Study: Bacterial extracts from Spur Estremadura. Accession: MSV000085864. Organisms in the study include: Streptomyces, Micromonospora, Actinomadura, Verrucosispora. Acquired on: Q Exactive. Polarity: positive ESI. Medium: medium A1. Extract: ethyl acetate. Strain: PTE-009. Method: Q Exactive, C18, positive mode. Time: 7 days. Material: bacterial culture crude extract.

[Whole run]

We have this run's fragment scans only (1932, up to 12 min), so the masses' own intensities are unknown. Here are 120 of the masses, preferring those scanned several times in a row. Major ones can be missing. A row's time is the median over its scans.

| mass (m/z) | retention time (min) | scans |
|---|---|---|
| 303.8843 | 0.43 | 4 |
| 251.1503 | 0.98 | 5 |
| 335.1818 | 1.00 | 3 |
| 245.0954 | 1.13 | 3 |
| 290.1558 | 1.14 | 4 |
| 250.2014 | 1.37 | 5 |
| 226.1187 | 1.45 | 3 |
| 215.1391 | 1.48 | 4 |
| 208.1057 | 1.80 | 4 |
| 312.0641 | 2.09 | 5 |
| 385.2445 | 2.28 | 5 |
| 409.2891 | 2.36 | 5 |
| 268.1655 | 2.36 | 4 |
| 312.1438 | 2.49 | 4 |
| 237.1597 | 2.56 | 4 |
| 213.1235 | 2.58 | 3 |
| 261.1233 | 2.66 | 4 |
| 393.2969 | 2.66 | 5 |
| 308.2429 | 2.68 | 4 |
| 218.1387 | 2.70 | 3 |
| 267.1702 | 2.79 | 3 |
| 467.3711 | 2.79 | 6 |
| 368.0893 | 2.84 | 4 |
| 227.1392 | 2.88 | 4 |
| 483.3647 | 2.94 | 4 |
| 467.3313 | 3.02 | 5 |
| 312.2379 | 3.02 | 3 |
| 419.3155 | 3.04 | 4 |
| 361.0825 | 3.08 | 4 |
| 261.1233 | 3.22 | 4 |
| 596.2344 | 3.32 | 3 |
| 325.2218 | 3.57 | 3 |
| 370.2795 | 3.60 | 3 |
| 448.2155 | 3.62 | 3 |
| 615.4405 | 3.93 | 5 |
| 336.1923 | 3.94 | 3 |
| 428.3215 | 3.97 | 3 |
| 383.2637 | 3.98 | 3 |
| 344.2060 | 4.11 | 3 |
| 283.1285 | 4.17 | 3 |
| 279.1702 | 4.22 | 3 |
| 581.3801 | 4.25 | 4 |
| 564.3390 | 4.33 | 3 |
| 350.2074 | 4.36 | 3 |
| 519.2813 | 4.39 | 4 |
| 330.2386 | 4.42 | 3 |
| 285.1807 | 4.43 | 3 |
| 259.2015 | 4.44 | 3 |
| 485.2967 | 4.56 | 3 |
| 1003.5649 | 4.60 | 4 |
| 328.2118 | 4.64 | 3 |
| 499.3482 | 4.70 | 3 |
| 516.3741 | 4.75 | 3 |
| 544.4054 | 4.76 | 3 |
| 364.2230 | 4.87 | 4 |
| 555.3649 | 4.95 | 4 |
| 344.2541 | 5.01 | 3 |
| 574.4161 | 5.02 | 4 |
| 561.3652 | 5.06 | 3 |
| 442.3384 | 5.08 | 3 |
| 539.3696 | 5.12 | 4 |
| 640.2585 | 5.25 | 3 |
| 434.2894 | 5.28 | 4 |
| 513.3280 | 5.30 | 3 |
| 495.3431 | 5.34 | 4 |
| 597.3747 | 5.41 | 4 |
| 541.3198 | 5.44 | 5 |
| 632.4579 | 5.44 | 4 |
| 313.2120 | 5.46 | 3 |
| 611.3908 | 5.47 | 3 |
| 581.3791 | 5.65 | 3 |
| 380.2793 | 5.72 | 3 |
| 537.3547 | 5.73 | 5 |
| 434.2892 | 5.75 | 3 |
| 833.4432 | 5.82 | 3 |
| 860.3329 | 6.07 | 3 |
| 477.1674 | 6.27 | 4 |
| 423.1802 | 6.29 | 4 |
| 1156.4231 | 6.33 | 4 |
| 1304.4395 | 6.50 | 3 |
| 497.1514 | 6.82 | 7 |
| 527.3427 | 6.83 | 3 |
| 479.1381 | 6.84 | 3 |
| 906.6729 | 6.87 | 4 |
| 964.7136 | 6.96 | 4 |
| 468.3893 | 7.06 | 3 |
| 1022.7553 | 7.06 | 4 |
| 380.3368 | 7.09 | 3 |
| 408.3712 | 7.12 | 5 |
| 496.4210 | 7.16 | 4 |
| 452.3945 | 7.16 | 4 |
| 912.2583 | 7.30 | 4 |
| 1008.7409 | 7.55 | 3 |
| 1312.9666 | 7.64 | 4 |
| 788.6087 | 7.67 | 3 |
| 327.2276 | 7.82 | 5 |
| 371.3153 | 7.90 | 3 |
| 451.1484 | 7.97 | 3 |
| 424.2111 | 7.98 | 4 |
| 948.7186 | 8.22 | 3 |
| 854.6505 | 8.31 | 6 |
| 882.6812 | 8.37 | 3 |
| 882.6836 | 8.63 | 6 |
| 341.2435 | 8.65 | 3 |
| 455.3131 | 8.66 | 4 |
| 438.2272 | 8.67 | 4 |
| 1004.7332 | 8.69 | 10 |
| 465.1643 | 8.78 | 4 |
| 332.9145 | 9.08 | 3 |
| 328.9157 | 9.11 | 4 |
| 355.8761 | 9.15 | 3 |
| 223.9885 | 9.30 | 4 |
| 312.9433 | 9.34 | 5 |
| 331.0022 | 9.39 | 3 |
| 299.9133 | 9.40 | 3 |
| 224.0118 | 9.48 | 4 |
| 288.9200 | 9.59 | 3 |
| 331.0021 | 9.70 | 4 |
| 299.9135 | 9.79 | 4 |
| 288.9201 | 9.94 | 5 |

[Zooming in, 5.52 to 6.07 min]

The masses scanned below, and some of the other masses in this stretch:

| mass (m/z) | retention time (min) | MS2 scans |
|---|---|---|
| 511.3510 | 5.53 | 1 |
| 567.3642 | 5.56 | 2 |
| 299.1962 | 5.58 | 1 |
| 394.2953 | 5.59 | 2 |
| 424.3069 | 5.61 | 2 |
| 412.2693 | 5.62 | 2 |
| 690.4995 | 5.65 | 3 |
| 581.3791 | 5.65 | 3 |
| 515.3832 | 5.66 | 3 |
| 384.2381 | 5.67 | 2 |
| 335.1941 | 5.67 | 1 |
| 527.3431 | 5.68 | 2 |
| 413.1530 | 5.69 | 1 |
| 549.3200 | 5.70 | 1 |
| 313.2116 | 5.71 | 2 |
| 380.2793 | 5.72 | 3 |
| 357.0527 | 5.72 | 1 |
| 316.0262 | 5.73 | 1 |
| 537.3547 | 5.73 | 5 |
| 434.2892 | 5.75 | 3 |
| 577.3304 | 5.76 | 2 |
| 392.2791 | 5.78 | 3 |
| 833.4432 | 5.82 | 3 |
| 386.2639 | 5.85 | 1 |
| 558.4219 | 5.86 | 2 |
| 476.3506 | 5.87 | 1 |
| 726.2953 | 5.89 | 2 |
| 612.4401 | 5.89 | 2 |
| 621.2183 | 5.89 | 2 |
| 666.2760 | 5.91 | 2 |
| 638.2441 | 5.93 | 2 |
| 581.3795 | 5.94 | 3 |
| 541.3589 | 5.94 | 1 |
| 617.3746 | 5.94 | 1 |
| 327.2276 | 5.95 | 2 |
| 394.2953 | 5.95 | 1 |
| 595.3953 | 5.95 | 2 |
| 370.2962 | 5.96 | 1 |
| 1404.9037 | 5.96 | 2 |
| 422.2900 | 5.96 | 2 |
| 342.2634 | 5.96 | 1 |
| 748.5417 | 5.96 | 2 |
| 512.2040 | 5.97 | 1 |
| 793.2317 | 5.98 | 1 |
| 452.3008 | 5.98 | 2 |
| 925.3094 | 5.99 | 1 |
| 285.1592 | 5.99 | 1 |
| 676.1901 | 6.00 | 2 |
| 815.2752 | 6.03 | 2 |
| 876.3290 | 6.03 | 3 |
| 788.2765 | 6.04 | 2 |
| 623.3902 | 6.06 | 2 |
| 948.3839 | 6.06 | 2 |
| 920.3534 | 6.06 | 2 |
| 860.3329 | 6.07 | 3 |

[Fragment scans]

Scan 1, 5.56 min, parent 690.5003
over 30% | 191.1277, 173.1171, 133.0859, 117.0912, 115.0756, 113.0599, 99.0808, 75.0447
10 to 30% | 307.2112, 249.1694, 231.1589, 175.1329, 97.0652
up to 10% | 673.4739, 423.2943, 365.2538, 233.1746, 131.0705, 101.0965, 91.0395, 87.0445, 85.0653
Ion C33H72NO13+, likely [M+NH4]+ of C33H68O13; structure open.
Annotated peaks:
- 673.4739 C33H69O13+ (loss of NH3)
- 365.2538 C18H37O7+
- 307.2112 C15H31O6+
- 249.1694 C12H25O5+
- 233.1746 C12H25O4+
- 231.1589 C12H23O4+
- 191.1277 C9H19O4+
- 175.1329 C9H19O3+
- 173.1171 C9H17O3+
- 133.0859 C6H13O3+
- 131.0705 C6H11O3+
- 117.0912 C6H13O2+
- 115.0756 C6H11O2+
- 113.0599 C6H9O2+
- 101.0965 C6H13O+
- 99.0808 C6H11O+
- 97.0652 C6H9O+
- 91.0395 C3H7O3+
- 75.0447 C3H7O2+

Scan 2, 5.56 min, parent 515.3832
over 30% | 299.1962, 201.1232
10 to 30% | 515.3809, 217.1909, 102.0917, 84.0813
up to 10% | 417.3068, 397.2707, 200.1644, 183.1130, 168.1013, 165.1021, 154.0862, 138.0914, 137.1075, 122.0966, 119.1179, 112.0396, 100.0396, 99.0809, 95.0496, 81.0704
Ion formula probably C31H51N2O4+. Another ion of the same compound would help confirm this.
Annotated peaks:
- 515.3809 precursor
- 299.1962 C15H27N2O4+
- 217.1909 C11H25N2O2+
- 201.1232 C9H17N2O3+
- 200.1644 C11H22NO2+
- 183.1130 C9H15N2O2+
- 165.1021 C9H13N2O+
- 154.0862 C8H12NO2+
- 102.0917 C5H12NO+
- 100.0396 C4H6NO2+
- 84.0813 C5H10N+
- 81.0704 C6H9+

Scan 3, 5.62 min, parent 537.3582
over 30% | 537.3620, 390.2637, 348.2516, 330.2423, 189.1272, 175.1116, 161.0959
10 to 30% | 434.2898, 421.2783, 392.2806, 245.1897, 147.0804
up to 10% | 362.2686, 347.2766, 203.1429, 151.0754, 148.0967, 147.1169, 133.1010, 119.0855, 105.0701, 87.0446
Ranked ion formulas (unconfirmed): C26H53N2O7S+, score 0.23. Small ions: 148.0967 C6H14NO3+, 87.0446 C4H7O2+.

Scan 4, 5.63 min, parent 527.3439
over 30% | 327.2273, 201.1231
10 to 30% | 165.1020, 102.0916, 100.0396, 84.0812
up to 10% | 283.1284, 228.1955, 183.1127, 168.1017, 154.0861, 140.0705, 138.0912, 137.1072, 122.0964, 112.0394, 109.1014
Ion C26H47N4O7+, likely [M+H]+ of C26H46N4O7; structure open.
Annotated peaks:
- 228.1955 C13H26NO2+
- 201.1231 C9H17N2O3+
- 165.1020 C9H13N2O+
- 154.0861 C8H12NO2+
- 109.1014 C8H13+
- 102.0916 C5H12NO+
- 100.0396 C4H6NO2+
- 84.0812 C5H10N+

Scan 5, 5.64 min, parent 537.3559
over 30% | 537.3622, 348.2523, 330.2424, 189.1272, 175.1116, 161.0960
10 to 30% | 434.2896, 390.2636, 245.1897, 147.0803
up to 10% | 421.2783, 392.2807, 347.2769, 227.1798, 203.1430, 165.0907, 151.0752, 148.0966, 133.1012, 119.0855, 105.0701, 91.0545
Ranked ion formulas (unconfirmed): C27H54O8P+, score 0.25.

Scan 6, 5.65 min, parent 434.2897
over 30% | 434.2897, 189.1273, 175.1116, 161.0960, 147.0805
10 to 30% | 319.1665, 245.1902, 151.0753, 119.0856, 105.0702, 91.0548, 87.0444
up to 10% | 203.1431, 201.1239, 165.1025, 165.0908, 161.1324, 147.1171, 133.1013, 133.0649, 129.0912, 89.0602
Small ions: 89.0602 C4H9O2+, 87.0444 C4H7O2+.

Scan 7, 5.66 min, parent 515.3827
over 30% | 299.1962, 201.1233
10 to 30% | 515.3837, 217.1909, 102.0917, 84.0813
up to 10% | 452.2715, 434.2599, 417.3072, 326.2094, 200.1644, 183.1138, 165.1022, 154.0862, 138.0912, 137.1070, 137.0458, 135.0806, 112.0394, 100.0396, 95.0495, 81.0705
Ranked ion formulas (unconfirmed): C31H51N2O4+, score 0.10. Small ions: 84.0813 C5H10N+.

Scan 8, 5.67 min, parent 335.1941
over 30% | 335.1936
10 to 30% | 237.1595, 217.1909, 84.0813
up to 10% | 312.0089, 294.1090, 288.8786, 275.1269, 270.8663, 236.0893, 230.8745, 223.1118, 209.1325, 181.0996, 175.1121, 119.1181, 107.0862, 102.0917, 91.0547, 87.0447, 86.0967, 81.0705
Small ions: 119.1181 C5H15N2O+, 87.0447 C4H7O2+, 84.0813 C5H10N+.

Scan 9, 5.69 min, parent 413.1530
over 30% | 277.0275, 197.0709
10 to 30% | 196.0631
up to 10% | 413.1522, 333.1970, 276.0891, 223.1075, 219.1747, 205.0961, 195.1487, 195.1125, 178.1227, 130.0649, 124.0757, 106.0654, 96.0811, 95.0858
Ranked ion formulas (unconfirmed): C22H25N2O4S+, score 0.32.

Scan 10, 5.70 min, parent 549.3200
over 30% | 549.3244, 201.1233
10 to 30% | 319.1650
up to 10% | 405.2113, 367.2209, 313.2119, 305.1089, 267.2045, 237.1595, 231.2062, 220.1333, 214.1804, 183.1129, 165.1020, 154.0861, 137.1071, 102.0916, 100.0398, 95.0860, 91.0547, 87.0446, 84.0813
Ion C26H46N4NaO7+, likely [M+Na]+ of C26H46N4O7; structure open. Another ion of the same compound would help confirm this.
Annotated peaks:
- 549.3244 precursor
- 214.1804 C12H24NO2+
- 102.0916 C5H12NO+
- 100.0398 C4H6NO2+
- 91.0547 C7H7+
- 87.0446 C4H7O2+
- 84.0813 C5H10N+

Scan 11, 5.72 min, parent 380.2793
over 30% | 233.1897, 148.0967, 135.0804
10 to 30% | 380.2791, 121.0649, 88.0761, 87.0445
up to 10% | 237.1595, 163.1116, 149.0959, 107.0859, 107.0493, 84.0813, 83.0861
The ion is C22H38NO4+.
Annotated peaks:
- 380.2791 precursor
- 233.1897 C16H25O+ (loss of C6H13NO3)
- 149.0959 C10H13O+
- 148.0967 C6H14NO3+
- 135.0804 C9H11O+
- 121.0649 C8H9O+
- 88.0761 C4H10NO+
- 87.0445 C4H7O2+

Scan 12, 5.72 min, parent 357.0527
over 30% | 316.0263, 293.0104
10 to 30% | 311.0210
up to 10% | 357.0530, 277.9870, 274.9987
Ranked ion formulas (unconfirmed): C12H13N4O7S+, score 0.11.

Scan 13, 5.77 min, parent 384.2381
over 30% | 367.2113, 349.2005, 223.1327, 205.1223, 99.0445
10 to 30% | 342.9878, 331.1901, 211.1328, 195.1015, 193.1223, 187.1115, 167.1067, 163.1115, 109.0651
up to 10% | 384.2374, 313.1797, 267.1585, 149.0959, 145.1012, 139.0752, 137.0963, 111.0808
Ion C20H34NO6+, likely [M+NH4]+ of C20H30O6; structure open.
Annotated peaks:
- 384.2374 precursor
- 367.2113 C20H31O6+ (loss of NH3)
- 349.2005 C20H29O5+ (loss of H2O + NH3)
- 331.1901 C20H27O4+ (loss of 2 H2O + NH3)
- 313.1797 C20H25O3+
- 267.1585 C15H23O4+ (loss of C5H11NO2)
- 223.1327 C13H19O3+ (loss of C7H15NO3)
- 211.1328 C12H19O3+ (loss of C8H15NO3)
- 205.1223 C13H17O2+ (loss of C7H17NO4)
- 195.1015 C11H15O3+ (loss of C9H19NO3)
- 193.1223 C12H17O2+ (loss of C8H17NO4)
- 187.1115 C13H15O+
- 167.1067 C10H15O2+
- 163.1115 C11H15O+
- 149.0959 C10H13O+
- 145.1012 C11H13+
- 139.0752 C8H11O2+
- 137.0963 C9H13O+
- 111.0808 C7H11O+
- 109.0651 C7H9O+
- 99.0445 C5H7O2+

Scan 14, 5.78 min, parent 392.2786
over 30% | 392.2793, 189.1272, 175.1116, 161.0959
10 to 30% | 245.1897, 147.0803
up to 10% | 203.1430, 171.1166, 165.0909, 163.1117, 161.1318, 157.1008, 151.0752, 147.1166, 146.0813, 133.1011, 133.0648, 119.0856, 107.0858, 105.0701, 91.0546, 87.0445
Precursor ion composition C23H38NO4+; no structure assigned.
Annotated peaks:
- 392.2793 precursor
- 245.1897 C17H25O+ (loss of C6H13NO3)
- 203.1430 C14H19O+ (loss of C9H19NO3)
- 189.1272 C13H17O+
- 175.1116 C12H15O+
- 161.1318 C12H17+
- 161.0959 C11H13O+
- 151.0752 C9H11O2+
- 147.1166 C11H15+
- 147.0803 C10H11O+
- 146.0813 C6H12NO3+
- 133.1011 C10H13+
- 133.0648 C9H9O+
- 119.0856 C9H11+
- 107.0858 C8H11+
- 105.0701 C8H9+
- 91.0546 C7H7+
- 87.0445 C4H7O2+

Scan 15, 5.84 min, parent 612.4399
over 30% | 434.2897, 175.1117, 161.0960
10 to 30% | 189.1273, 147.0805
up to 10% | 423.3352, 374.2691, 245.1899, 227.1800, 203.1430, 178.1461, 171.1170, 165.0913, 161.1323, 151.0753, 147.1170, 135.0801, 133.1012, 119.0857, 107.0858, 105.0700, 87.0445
Ranked ion formulas (unconfirmed): C34H63NO6P+, score 0.21.

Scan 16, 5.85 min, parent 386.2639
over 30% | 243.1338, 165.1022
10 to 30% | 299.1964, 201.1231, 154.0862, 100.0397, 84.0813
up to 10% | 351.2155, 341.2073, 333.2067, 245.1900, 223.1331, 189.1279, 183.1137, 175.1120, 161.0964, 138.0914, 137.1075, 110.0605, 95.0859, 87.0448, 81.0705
Ranked ion formulas (unconfirmed): C19H36N3O5+, score 0.12. Small ions: 84.0813 C5H10N+.

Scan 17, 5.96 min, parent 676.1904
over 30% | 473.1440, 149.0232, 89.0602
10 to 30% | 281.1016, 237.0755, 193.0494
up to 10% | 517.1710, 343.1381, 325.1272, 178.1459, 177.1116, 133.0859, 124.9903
Ranked ion formulas (unconfirmed): C31H34NO16+, score 0.32. Small ions: 89.0602 C4H9O2+.

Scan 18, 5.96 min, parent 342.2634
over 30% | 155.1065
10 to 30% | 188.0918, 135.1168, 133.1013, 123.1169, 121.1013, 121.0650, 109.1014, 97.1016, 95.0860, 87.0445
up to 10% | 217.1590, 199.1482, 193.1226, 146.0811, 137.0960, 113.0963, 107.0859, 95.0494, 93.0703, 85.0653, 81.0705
Ion formula probably C19H36NO4+.
Annotated peaks:
- 188.0918 C8H14NO4+ (loss of C11H22)
- 155.1065 C9H15O2+ (loss of C10H21NO2)
- 146.0811 C6H12NO3+ (loss of C13H24O)
- 137.0960 C9H13O+
- 135.1168 C10H15+
- 133.1013 C10H13+
- 123.1169 C9H15+
- 121.1013 C9H13+
- 121.0650 C8H9O+
- 113.0963 C7H13O+
- 109.1014 C8H13+
- 107.0859 C8H11+
- 97.1016 C7H13+
- 95.0860 C7H11+
- 95.0494 C6H7O+
- 93.0703 C7H9+
- 87.0445 C4H7O2+
- 85.0653 C5H9O+
- 81.0705 C6H9+

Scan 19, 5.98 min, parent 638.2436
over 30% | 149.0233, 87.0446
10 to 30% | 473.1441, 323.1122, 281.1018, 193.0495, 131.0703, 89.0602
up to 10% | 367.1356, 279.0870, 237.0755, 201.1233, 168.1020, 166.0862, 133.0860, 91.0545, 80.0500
Ion C30H40NO14+, likely [M+NH4]+ of C30H36O14; structure open.
Annotated peaks:
- 473.1441 C24H25O10+ (loss of C6H15NO4)
- 323.1122 C16H19O7+
- 281.1018 C14H17O6+
- 279.0870 C14H15O6+
- 237.0755 C12H13O5+
- 193.0495 C10H9O4+
- 149.0233 C8H5O3+
- 131.0703 C6H11O3+
- 89.0602 C4H9O2+
- 87.0446 C4H7O2+
Possible structures for C30H36O14 [M+NH4]+ (probability):
- CC(=O)OCCOCCOC(=O)c1ccccc1C(=O)OCCOCCOC(=O)c1ccccc1C(=O)OCCOCCO (in silico) (0.15)
- none of these (0.85)

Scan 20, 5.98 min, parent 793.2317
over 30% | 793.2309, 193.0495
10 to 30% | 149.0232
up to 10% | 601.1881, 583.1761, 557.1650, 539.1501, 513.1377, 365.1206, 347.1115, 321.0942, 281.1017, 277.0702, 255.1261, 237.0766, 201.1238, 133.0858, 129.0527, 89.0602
Ion C38H42NaO17+, likely [M+Na]+ of C38H42O17; structure open.
Annotated peaks:
- 793.2309 precursor
- 149.0232 C8H5O3+
- 133.0858 C6H13O3+
- 129.0527 C4H10NaO3+
- 89.0602 C4H9O2+

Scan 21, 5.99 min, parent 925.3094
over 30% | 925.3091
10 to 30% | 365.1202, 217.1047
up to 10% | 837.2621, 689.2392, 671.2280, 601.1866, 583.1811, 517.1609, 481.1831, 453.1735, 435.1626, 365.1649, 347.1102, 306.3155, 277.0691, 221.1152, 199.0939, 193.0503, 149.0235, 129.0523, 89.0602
Ion C44H54NaO20+, likely [M+Na]+ of C44H54O20; structure open.
Annotated peaks:
- 925.3091 precursor
- 217.1047 C8H18NaO5+
- 199.0939 C8H16NaO4+
- 193.0503 C10H9O4+
- 149.0235 C8H5O3+
- 129.0523 C4H10NaO3+
- 89.0602 C4H9O2+
Possible structures for C44H54O20 [M+Na]+ (probability):
- O=C(OCCOCCO)c1ccccc1C(=O)OCCOCCOC(=O)c1ccccc1C(=O)OCCOCCOC(=O)c1ccccc1C(=O)OCCOCCOCCOCCO (in silico) (0.22)
- none of these (0.78)

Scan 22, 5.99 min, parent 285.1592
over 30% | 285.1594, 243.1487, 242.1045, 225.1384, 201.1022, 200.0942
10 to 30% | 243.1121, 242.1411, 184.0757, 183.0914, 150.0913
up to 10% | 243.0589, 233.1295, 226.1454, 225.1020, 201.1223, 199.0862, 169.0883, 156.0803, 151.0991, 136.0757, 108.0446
Ion C17H21N2O2+, likely [M+H]+ of C17H20N2O2; structure open.
Annotated peaks:
- 285.1594 precursor
- 243.1487 C15H19N2O+ (loss of C2H2O)
- 243.1121 C14H15N2O2+ (loss of C3H6)
- 225.1384 C15H17N2+ (loss of C2H4O2)
- 225.1020 C14H13N2O+ (loss of C3H8O)
- 201.1022 C12H13N2O+ (loss of C5H8O)
- 184.0757 C12H10NO+ (loss of C5H11NO)
- 183.0914 C12H11N2+ (loss of C5H10O2)
- 150.0913 C9H12NO+ (loss of C8H9NO)
- 108.0446 C6H6NO+ (loss of C11H15NO)

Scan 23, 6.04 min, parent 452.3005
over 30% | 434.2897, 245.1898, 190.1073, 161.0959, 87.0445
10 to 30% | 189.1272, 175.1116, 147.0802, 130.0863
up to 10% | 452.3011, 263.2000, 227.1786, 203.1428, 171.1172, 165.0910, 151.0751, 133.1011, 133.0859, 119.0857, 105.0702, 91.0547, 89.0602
Ion formula probably C25H42NO6+. Another ion of the same compound would help confirm this.
Annotated peaks:
- 452.3011 precursor
- 434.2897 C25H40NO5+ (loss of H2O)
- 263.2000 C17H27O2+ (loss of C8H15NO4)
- 245.1898 C17H25O+
- 203.1428 C14H19O+
- 190.1073 C8H16NO4+
- 189.1272 C13H17O+
- 175.1116 C12H15O+
- 161.0959 C11H13O+
- 147.0802 C10H11O+
- 130.0863 C6H12NO2+
- 105.0702 C8H9+
- 91.0547 C7H7+
- 87.0445 C4H7O2+

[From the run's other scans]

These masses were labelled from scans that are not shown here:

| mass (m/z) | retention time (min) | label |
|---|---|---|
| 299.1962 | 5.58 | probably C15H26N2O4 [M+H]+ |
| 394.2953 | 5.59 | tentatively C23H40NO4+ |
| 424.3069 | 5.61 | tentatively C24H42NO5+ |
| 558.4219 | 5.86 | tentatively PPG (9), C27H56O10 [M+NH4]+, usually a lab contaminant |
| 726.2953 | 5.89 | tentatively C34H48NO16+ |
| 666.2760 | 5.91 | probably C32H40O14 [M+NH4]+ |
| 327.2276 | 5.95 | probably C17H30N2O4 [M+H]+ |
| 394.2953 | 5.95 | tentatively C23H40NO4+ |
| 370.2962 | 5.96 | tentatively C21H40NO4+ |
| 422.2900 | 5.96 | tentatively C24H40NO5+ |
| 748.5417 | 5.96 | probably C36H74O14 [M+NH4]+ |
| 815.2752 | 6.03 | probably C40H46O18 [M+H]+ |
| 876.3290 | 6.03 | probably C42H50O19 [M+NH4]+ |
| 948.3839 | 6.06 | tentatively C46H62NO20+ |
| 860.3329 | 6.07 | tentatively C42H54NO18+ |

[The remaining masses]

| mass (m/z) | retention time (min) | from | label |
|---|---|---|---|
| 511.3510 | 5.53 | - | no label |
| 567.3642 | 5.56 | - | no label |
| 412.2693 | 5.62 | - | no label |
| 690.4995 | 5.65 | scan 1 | probably C33H68O13 [M+NH4]+ |
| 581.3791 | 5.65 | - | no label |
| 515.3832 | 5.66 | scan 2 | tentatively C31H51N2O4+ |
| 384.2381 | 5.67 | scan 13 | probably C20H30O6 [M+NH4]+ |
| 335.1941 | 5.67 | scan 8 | no label |
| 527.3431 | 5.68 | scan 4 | probably C26H46N4O7 [M+H]+ |
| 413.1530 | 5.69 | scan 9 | no label |
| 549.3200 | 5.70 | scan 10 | probably C26H46N4O7 [M+Na]+ |
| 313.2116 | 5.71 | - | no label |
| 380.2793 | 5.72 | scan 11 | C22H38NO4+ |
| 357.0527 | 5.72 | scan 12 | no label |
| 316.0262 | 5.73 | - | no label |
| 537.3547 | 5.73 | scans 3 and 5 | no label |
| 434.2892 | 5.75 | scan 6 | no label |
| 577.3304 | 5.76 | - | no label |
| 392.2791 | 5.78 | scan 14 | C23H38NO4+ |
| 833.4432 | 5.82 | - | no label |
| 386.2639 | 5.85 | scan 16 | no label |
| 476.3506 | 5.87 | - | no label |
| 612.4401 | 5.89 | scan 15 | no label |
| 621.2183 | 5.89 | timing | probably [M+H]+ of the molecule that gives 638.2441 (C30H36O14) |
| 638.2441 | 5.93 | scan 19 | probably C30H36O14 [M+NH4]+ |
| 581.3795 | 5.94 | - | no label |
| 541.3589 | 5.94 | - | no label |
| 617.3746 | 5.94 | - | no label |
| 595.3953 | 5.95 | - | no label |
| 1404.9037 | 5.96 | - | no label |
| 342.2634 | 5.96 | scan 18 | tentatively C19H36NO4+ |
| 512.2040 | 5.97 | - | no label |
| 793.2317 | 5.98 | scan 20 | probably C38H42O17 [M+Na]+ |
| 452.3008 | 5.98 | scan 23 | tentatively C25H42NO6+ |
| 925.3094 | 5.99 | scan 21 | probably C44H54O20 [M+Na]+ |
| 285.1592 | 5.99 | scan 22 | probably C17H20N2O2 [M+H]+ |
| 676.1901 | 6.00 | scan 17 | no label |
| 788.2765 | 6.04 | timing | probably [M+NH4]+ of the molecule that gives 793.2317 (C38H42O17) |
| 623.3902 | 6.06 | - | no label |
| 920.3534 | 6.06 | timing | probably [M+NH4]+ of the molecule that gives 925.3094 (C44H54O20) |

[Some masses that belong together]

- At 5.93 min, 2 masses probably come from one molecule, C30H36O14: 638.2441 [M+NH4]+ and 621.2183 [M+H]+.
- At 5.98 min, 2 masses probably come from one molecule, C38H42O17: 793.2317 [M+Na]+ and 788.2765 [M+NH4]+.
- At 5.99 min, 2 masses probably come from one molecule, C44H54O20: 925.3094 [M+Na]+ and 920.3534 [M+NH4]+.